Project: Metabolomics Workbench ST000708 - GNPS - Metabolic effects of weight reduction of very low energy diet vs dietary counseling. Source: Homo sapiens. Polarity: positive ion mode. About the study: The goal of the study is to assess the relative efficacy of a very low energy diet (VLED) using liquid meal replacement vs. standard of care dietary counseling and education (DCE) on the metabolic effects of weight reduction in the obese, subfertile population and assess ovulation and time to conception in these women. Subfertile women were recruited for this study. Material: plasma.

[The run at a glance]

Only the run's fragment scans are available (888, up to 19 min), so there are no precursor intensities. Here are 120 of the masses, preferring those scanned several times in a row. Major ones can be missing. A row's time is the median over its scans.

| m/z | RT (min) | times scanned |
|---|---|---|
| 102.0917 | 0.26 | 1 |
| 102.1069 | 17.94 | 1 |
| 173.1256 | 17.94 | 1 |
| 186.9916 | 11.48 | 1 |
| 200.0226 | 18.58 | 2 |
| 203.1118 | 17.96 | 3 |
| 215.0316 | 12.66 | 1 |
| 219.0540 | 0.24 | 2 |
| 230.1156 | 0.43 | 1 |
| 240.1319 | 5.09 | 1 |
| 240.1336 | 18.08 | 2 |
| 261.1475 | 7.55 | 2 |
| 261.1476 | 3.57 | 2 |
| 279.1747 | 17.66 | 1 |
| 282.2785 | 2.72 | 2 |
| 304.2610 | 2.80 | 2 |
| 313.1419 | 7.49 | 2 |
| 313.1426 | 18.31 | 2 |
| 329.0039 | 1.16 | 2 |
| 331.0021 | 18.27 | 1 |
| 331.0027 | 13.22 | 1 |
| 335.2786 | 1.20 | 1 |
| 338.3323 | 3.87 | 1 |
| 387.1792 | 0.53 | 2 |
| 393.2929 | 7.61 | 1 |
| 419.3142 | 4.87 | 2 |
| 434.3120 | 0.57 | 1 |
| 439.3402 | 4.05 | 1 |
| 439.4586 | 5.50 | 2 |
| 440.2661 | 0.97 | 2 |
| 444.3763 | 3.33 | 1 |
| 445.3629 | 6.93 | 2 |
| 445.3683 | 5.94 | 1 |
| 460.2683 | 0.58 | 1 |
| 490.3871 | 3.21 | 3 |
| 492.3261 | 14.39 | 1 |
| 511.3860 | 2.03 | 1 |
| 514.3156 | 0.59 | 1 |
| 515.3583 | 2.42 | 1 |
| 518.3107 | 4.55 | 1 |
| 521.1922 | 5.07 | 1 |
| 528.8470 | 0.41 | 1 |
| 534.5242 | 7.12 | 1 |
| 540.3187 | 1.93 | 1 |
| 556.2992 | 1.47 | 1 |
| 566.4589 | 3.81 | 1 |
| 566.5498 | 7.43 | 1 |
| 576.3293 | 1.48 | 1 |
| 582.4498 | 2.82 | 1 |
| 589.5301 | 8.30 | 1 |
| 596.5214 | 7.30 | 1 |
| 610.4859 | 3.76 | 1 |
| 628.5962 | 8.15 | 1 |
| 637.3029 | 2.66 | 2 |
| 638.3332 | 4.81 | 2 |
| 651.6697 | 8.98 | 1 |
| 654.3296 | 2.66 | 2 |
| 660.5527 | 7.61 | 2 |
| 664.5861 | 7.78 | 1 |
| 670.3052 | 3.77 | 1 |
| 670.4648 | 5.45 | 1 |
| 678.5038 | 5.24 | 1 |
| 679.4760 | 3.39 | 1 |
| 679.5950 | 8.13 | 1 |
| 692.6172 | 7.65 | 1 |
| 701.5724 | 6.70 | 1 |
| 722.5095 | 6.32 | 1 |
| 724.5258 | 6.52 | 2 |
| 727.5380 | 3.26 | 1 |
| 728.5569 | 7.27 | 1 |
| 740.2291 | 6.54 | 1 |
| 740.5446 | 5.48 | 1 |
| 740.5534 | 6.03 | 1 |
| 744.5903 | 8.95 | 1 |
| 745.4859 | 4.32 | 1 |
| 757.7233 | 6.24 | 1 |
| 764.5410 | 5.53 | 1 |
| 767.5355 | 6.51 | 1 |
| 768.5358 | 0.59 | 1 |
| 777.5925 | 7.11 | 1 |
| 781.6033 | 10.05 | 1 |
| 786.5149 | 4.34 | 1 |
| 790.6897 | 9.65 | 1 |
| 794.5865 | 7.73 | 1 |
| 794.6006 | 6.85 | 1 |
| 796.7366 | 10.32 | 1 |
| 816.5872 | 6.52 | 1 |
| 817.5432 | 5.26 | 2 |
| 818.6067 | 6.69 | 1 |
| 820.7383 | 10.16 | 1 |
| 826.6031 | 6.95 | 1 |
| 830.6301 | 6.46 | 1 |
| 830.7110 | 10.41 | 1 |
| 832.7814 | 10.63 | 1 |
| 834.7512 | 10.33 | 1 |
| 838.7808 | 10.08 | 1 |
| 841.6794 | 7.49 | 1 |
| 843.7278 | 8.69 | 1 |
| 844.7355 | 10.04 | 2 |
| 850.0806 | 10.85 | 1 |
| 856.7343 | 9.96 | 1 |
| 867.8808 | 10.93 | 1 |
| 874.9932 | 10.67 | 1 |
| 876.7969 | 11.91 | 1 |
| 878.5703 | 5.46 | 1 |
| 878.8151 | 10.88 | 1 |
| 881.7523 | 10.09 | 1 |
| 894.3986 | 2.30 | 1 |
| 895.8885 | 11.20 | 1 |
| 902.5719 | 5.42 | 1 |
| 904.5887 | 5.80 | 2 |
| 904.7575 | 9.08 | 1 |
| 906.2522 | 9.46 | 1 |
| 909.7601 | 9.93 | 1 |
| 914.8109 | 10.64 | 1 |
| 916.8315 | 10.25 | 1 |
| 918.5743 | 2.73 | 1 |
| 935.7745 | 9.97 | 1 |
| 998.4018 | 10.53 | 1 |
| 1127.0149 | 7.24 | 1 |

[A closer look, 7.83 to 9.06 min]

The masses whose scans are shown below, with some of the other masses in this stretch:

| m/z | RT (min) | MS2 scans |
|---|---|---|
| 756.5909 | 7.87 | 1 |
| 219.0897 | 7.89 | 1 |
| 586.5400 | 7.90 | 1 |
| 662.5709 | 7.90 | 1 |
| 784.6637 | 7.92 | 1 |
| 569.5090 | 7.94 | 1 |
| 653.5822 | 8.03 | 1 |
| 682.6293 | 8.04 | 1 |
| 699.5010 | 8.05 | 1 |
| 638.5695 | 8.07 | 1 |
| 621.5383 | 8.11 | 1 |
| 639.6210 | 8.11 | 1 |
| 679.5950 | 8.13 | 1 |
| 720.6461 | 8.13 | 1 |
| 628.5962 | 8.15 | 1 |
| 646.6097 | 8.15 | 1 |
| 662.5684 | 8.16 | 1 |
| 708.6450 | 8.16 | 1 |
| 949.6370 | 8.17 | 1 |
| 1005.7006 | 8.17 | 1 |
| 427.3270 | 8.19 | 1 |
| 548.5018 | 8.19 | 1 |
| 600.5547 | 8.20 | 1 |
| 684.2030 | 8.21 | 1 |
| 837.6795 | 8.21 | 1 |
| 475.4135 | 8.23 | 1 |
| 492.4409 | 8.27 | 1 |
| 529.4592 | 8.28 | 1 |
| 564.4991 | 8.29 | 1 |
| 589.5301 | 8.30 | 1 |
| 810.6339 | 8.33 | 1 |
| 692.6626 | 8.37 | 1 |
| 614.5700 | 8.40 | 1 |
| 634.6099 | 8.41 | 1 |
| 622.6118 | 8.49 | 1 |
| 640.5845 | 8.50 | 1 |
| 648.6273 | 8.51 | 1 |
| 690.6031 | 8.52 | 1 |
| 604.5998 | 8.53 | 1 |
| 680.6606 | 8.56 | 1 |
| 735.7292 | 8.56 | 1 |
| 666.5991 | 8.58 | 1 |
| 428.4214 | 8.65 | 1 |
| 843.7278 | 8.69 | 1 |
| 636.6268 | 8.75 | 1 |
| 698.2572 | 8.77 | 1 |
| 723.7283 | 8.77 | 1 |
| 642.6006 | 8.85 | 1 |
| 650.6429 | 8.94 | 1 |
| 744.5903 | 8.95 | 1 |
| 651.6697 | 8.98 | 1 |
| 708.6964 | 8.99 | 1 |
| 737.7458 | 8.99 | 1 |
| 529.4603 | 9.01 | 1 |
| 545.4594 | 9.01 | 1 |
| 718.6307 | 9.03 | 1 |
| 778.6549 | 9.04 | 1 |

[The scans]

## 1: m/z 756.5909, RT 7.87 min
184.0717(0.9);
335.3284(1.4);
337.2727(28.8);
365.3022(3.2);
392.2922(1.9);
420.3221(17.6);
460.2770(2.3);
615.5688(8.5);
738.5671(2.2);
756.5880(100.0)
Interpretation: Likely formula C43H82NO7P ([M+H]+, ion C43H83NO7P+). Confidence 0.99. Likely class: Glycerophospholipids.
Fragment ions:
335.3284 = C23H43O+
337.2727 = C21H37O3+
365.3022 = C23H41O3+
420.3221 = C22H47NO4P+
615.5688 = C41H75O3+ (C2H8NO4P lost)
756.5880 = C43H83NO7P+ precursor

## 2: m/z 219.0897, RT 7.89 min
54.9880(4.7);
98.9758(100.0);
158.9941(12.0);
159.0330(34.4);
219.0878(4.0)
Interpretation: Reads as metal adduct ion. Confidence 0.71.

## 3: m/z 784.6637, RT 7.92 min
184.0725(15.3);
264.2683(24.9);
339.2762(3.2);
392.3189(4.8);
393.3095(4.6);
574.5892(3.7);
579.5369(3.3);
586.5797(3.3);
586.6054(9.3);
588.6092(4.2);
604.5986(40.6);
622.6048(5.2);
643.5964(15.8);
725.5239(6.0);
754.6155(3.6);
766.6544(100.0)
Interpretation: Likely formula C46H89NO8 ([M+H]+, ion C46H90NO8+). Confidence 0.97. Likely class: Sphingolipids.
Fragment ions:
264.2683 = C18H34N+
588.6092 = C40H78NO+ (C6H12O7 lost)
604.5986 = C40H78NO2+ (C6H12O6 lost)
766.6544 = C46H88NO7+ (H2O lost)

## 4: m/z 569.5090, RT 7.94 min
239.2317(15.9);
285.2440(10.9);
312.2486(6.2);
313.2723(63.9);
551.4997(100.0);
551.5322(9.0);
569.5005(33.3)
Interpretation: Best ion formula, uncertain: C35H69O5+.
Fragment ions:
313.2723 = C19H37O3+
551.4997 = C35H67O4+ (H2O lost)

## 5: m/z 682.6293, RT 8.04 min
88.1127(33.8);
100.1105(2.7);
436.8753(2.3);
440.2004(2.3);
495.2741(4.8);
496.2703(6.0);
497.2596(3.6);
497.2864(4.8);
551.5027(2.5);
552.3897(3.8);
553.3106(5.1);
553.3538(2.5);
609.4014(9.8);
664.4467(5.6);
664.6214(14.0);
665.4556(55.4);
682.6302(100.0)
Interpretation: Composition C42H84NO5+; not identified further.

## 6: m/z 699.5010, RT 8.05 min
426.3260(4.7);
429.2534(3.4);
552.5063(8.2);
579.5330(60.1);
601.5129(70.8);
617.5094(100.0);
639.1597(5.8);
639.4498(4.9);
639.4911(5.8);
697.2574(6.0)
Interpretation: Reads as inorganic or metal-containing ion. Confidence 0.80.

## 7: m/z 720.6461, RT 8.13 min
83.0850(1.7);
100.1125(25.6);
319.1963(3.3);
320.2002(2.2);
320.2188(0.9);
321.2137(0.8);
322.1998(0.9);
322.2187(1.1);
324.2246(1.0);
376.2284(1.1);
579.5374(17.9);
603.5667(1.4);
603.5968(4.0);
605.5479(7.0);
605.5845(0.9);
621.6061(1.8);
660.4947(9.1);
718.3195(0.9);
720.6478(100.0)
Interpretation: Tentatively CCCCCCCCC=CCCCCCCCC(=O)OCC(COCCN(CC)CC)OC(=O)CCCCCCCC=CCCCCCCCC or a related isomer (C45H85NO5, [M+H]+). Confidence 0.64. Likely class: Glycerolipids.
Fragment ions:
83.0850 = C6H11+
100.1125 = C6H14N+
603.5667 = C40H75O3+ (C5H11NO2 lost)
605.5479 = C39H73O4+ (C6H13NO lost)
720.6478 = C45H86NO5+ precursor

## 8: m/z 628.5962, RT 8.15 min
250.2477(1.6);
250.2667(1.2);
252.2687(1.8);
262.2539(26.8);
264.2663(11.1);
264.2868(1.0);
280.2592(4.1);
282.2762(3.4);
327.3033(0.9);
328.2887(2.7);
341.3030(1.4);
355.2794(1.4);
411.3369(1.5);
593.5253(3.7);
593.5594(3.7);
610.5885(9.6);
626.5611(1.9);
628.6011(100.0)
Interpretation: Mass differences fit H2O to 610.5885, H2O + NH3 to 593.5594.

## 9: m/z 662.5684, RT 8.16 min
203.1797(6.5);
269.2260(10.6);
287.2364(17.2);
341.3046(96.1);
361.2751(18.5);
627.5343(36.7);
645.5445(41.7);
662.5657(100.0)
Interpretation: Lipid: DG 18:0_20:4 (C41H72O5, [M+NH4]+).
Fragment ions:
203.1797 = C15H23+
269.2260 = C20H29+
287.2364 = C20H31O+
341.3046 = C21H41O3+
627.5343 = C41H71O4+ (H2O + NH3 lost)
645.5445 = C41H73O5+ (NH3 lost)
662.5657 = C41H76NO5+ precursor

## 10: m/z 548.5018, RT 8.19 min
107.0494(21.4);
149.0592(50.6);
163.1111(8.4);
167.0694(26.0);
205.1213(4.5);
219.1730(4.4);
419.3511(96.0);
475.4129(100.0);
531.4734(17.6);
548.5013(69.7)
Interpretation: [M+NH4]+ of C35H62O3; probably Irganox 1076, CCCCCCCCCCCCCCCCCCOC(=O)CCc1cc(C(C)(C)C)c(O)c(C(C)(C)C)c1 or a near isomer. Confidence 0.87. Likely class: Fatty Acyls.
Fragment ions:
107.0494 = C7H7O+
149.0592 = C9H9O2+
163.1111 = C11H15O+
167.0694 = C9H11O3+
205.1213 = C13H17O2+
219.1730 = C15H23O+
419.3511 = C27H47O3+ (C8H19N lost)
475.4129 = C31H55O3+ (C4H11N lost)
531.4734 = C35H63O3+ (NH3 lost)
548.5013 = C35H66NO3+ precursor
Possible structures for C35H62O3 [M+NH4]+ (probability):
Irganox 1076, CCCCCCCCCCCCCCCCCCOC(=O)CCc1cc(C(C)(C)C)c(O)c(C(C)(C)C)c1: 0.39
octadecyl 3-(2,3-ditert-butyl-4-hydroxyphenyl)propanoate, CCCCCCCCCCCCCCCCCCOC(=O)CCc1ccc(O)c(C(C)(C)C)c1C(C)(C)C: 0.03
something else: 0.58

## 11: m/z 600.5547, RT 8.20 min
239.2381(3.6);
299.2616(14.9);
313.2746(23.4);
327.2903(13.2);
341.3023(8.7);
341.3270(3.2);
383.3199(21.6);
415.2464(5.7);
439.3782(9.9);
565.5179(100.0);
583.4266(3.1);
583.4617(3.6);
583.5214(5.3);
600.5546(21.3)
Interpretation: [M+NH4]+ of DG 33:0, C36H70O5 (rule-based lipid annotation).
Fragment ions:
299.2616 = C21H33N+•
313.2746 = C19H37O3+
327.2903 = C20H39O3+
565.5179 = C36H69O4+ (H2O + NH3 lost)
600.5546 = C36H74NO5+ precursor

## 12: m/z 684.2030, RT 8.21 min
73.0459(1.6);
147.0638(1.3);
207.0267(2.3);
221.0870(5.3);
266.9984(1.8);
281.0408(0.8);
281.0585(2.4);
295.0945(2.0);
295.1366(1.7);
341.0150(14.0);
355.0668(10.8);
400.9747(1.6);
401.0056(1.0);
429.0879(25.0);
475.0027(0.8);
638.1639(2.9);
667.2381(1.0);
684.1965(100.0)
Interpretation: Reads as siloxane background ion. Confidence 0.95.

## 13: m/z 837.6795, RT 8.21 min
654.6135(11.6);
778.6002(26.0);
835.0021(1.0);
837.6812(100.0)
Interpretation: Composition C47H95N2NaO6P+; not identified further. A better scan would help confirm this.

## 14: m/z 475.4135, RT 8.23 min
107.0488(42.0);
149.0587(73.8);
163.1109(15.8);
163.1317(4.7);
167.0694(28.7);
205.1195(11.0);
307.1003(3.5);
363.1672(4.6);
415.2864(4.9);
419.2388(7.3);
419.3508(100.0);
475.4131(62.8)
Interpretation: Tentatively octadecyl 3-(3-tert-butyl-4-hydroxyphenyl)propanoate, CCCCCCCCCCCCCCCCCCOC(=O)CCc1ccc(O)c(C(C)(C)C)c1 or a related isomer (C31H54O3, [M+H]+). Confidence 0.58. Likely class: Fatty Acyls.
Fragment ions:
107.0488 = C7H7O+
149.0587 = C9H9O2+
163.1109 = C11H15O+
163.1317 = C8H19O3+
167.0694 = C9H11O3+
419.3508 = C27H47O3+ (C4H8 lost)
475.4131 = C31H55O3+ precursor

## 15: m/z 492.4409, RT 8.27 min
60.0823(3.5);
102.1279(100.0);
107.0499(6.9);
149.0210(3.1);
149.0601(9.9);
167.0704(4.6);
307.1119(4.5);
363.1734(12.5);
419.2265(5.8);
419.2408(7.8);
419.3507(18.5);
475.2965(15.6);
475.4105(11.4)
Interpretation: Comes out with scan 14, and the two masses fit one molecule, C31H54O3, as [M+H]+ there and [M+NH4]+ here. That would make the ion C31H58NO3+.
Fragment ions:
107.0499 = C7H7O+
149.0601 = C9H9O2+
167.0704 = C9H11O3+
419.3507 = C27H47O3+ (C4H11N lost)

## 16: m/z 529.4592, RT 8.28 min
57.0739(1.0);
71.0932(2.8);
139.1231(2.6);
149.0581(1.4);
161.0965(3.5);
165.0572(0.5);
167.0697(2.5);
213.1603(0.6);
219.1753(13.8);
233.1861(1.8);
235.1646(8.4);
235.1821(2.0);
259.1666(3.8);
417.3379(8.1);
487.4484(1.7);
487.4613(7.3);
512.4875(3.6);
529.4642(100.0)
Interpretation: Mass differences fit C2H2O to 487.4484. Small ions: 139.1231 C8H15N2+.

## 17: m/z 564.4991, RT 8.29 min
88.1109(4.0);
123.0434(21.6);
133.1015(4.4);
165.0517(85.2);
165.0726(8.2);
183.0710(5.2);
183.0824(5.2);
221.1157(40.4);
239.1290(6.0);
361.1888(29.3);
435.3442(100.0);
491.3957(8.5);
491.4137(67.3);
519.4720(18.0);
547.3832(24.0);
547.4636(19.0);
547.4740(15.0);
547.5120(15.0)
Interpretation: Best ion formula, uncertain: C35H66NO4+. A better scan would help confirm this.

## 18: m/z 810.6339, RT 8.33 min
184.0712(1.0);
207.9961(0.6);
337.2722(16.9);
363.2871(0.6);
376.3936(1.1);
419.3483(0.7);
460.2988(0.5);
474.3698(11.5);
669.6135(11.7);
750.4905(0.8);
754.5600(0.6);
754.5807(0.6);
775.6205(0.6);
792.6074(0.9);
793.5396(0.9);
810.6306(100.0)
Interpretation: Composition C47H89NO7P+; not identified further. Confidence 0.95. Likely class: Glycerophospholipids.
Fragment ions:
337.2722 = C21H37O3+
376.3936 = C26H50N+
474.3698 = C26H53NO4P+
669.6135 = C45H81O3+ (C2H8NO4P lost)
810.6306 = C47H89NO7P+ precursor

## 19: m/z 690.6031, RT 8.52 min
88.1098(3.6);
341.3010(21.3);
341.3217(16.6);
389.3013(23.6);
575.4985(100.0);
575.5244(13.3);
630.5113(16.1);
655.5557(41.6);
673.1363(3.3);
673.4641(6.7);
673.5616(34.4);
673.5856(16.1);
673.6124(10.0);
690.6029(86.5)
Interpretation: Best ion formula, uncertain: C43H80NO5+.

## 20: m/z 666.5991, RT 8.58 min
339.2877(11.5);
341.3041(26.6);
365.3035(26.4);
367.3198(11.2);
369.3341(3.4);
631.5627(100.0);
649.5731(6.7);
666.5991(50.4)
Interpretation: Level 3: DG 38:2 | C41H76O5 | [M+NH4]+. Only the total of carbons and double bonds is known.
Fragment ions:
339.2877 = C21H39O3+
341.3041 = C21H41O3+
365.3035 = C23H41O3+
367.3198 = C23H43O3+
631.5627 = C41H75O4+ (H2O + NH3 lost)
649.5731 = C41H77O5+ (NH3 lost)
666.5991 = C41H80NO5+ precursor

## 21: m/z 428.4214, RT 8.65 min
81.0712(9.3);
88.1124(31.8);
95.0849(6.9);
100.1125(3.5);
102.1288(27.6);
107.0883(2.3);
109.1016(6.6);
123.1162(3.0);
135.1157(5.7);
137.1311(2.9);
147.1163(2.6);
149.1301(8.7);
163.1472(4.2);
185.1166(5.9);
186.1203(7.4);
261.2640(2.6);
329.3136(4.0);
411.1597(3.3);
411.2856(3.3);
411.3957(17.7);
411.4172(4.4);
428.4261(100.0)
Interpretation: Best ion formula, uncertain: C30H54N+. A better scan would help confirm this. Confidence 0.73.
Fragment ions:
88.1124 = C5H14N+
95.0849 = C7H11+
100.1125 = C6H14N+
109.1016 = C8H13+
123.1162 = C9H15+
135.1157 = C10H15+
147.1163 = C11H15+
163.1472 = C12H19+
411.3957 = C30H51+ (NH3 lost)
428.4261 = C30H54N+ precursor
Possible structures for C30H53N [M+H]+ (probability):
CC(C)C1CCC2(C)CCC3(C)C(CCC4C5(C)CCC(N)C(C)(C)C5CCC43C)C12: 0.10
CCCNC1CCC2(C)C(=CCC3C2CCC2(C)C(C(C)CCCC(C)C)CCC32)C1: 0.07
CC(C)CCCC(C)C1CCC2C3CC=C4CC(NC(C)C)CCC4(C)C3CCC12C: 0.07
CC(C)C1CCC2(N)CCC3(C)C(CCC4C5(C)CCC(C)C(C)(C)C5CCC43C)C12: 0.06
C=CCC1C(N)CCC2(C)C1CCC1C3CCC(C(C)CCCC(C)C)C3(C)CCC12: 0.04
something else: 0.66

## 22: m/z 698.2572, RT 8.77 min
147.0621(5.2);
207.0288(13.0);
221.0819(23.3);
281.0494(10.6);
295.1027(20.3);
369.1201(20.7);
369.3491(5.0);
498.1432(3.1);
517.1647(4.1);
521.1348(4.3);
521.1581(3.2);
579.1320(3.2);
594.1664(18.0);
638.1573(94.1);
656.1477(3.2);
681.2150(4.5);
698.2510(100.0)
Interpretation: Reads as siloxane background ion. A better scan would help confirm this. Confidence 0.88.

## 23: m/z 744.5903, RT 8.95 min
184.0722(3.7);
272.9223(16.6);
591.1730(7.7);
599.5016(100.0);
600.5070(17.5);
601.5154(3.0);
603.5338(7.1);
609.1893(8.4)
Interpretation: Candidate ion formulas, none certain: C42H83NO7P+, score 0.36.

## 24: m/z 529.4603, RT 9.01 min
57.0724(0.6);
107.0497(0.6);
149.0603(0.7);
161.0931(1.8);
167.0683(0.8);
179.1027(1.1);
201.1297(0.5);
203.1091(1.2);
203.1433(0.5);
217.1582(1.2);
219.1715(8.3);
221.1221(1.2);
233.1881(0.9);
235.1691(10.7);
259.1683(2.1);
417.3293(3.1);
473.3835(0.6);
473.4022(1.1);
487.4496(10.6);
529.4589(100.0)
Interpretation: Mass differences fit C2H2O to 487.4496. Small ions: 107.0497 C7H7O+.

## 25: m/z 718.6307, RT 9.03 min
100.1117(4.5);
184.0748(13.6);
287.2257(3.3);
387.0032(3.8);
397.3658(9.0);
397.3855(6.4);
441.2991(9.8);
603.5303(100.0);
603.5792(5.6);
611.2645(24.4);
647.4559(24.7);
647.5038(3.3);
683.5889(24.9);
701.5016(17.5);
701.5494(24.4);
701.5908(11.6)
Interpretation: Best ion formula, uncertain: C43H85NNaO5+. Another ion of the same compound would help confirm this.

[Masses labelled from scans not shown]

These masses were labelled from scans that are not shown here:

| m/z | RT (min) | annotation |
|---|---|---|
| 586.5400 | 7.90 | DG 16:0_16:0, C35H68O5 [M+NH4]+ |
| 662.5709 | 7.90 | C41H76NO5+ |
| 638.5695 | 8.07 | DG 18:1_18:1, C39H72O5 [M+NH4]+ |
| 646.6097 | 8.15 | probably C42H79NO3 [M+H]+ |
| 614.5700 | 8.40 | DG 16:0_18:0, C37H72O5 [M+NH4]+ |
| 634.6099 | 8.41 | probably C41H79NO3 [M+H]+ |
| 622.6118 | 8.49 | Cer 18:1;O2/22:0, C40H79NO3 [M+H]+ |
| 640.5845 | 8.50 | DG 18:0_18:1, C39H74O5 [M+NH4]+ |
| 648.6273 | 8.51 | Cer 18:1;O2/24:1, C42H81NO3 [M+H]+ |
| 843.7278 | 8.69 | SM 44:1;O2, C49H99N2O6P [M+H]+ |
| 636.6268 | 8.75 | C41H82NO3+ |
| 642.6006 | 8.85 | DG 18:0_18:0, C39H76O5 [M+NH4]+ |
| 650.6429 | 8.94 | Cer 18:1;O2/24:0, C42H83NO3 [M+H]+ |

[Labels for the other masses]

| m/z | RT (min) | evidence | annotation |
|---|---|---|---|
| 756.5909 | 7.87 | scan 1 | probably C43H82NO7P [M+H]+ |
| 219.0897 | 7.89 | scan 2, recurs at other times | probably a metal adduct ion (perhaps background, or a peak's tail) |
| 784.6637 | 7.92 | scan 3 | probably C46H89NO8 [M+H]+ |
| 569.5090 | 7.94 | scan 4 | tentatively C35H69O5+ |
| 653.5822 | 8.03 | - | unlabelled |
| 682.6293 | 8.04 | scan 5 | probably C42H84NO5+ |
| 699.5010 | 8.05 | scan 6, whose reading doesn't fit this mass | unlabelled |
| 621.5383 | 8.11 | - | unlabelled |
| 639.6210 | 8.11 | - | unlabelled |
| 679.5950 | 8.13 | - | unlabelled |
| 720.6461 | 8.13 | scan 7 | tentatively CCCCCCCCC=CCCCCCCCC(=O)OCC(COCCN(CC)CC)OC(=O)CCCCCCCC=CCCCCCCCC or an isomer, C45H85NO5 [M+H]+ |
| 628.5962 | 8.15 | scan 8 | unlabelled |
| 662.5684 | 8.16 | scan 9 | DG 18:0_20:4, C41H72O5 [M+NH4]+ |
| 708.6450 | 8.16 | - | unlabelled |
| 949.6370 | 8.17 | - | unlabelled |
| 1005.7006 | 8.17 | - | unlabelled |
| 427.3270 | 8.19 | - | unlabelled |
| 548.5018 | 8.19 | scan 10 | likely Irganox 1076 or an isomer, C35H62O3 [M+NH4]+, usually a lab contaminant |
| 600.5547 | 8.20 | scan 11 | DG 33:0, C36H70O5 [M+NH4]+ |
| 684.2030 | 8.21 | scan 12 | probably a siloxane background ion |
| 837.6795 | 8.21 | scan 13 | probably C47H95N2NaO6P+ |
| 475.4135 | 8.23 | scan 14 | tentatively octadecyl 3-(3-tert-butyl-4-hydroxyphenyl)propanoate or an isomer, C31H54O3 [M+H]+, usually a lab contaminant |
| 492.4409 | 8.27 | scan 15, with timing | probably [M+NH4]+ of the molecule that gives 475.4135 (C31H54O3), usually a lab contaminant |
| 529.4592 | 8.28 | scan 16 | unlabelled |
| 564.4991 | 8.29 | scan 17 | tentatively C35H66NO4+ |
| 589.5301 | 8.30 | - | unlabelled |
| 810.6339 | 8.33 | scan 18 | C47H89NO7P+ |
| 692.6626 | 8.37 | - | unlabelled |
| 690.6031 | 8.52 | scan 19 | tentatively C43H80NO5+ |
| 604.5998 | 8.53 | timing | probably [M+H-H2O]+ of the molecule that gives 622.6118 (Cer 18:1;O2/22:0) |
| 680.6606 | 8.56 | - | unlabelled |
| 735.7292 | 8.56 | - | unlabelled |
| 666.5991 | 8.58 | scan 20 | DG 38:2, C41H76O5 [M+NH4]+ |
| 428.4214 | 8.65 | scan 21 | tentatively C30H54N+ |
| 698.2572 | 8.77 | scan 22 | probably a siloxane background ion |
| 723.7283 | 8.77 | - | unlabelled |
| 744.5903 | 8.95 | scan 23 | unlabelled |
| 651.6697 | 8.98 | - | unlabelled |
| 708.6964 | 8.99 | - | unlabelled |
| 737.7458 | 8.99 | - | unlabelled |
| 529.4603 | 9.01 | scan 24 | unlabelled |
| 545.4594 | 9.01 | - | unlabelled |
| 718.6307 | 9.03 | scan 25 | tentatively C43H85NNaO5+ |
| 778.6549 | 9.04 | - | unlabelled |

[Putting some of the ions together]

- At 8.23 min, 2 masses probably come from one molecule, tentatively octadecyl 3-(3-tert-butyl-4-hydroxyphenyl)propanoate or an isomer (C31H54O3), usually a lab contaminant: 475.4135 [M+H]+ and 492.4409 [M+NH4]+.
- At 8.49 min, 2 masses probably come from one molecule, Cer 18:1;O2/22:0 (C40H79NO3): 622.6118 [M+H]+ and 604.5998 [M+H-H2O]+.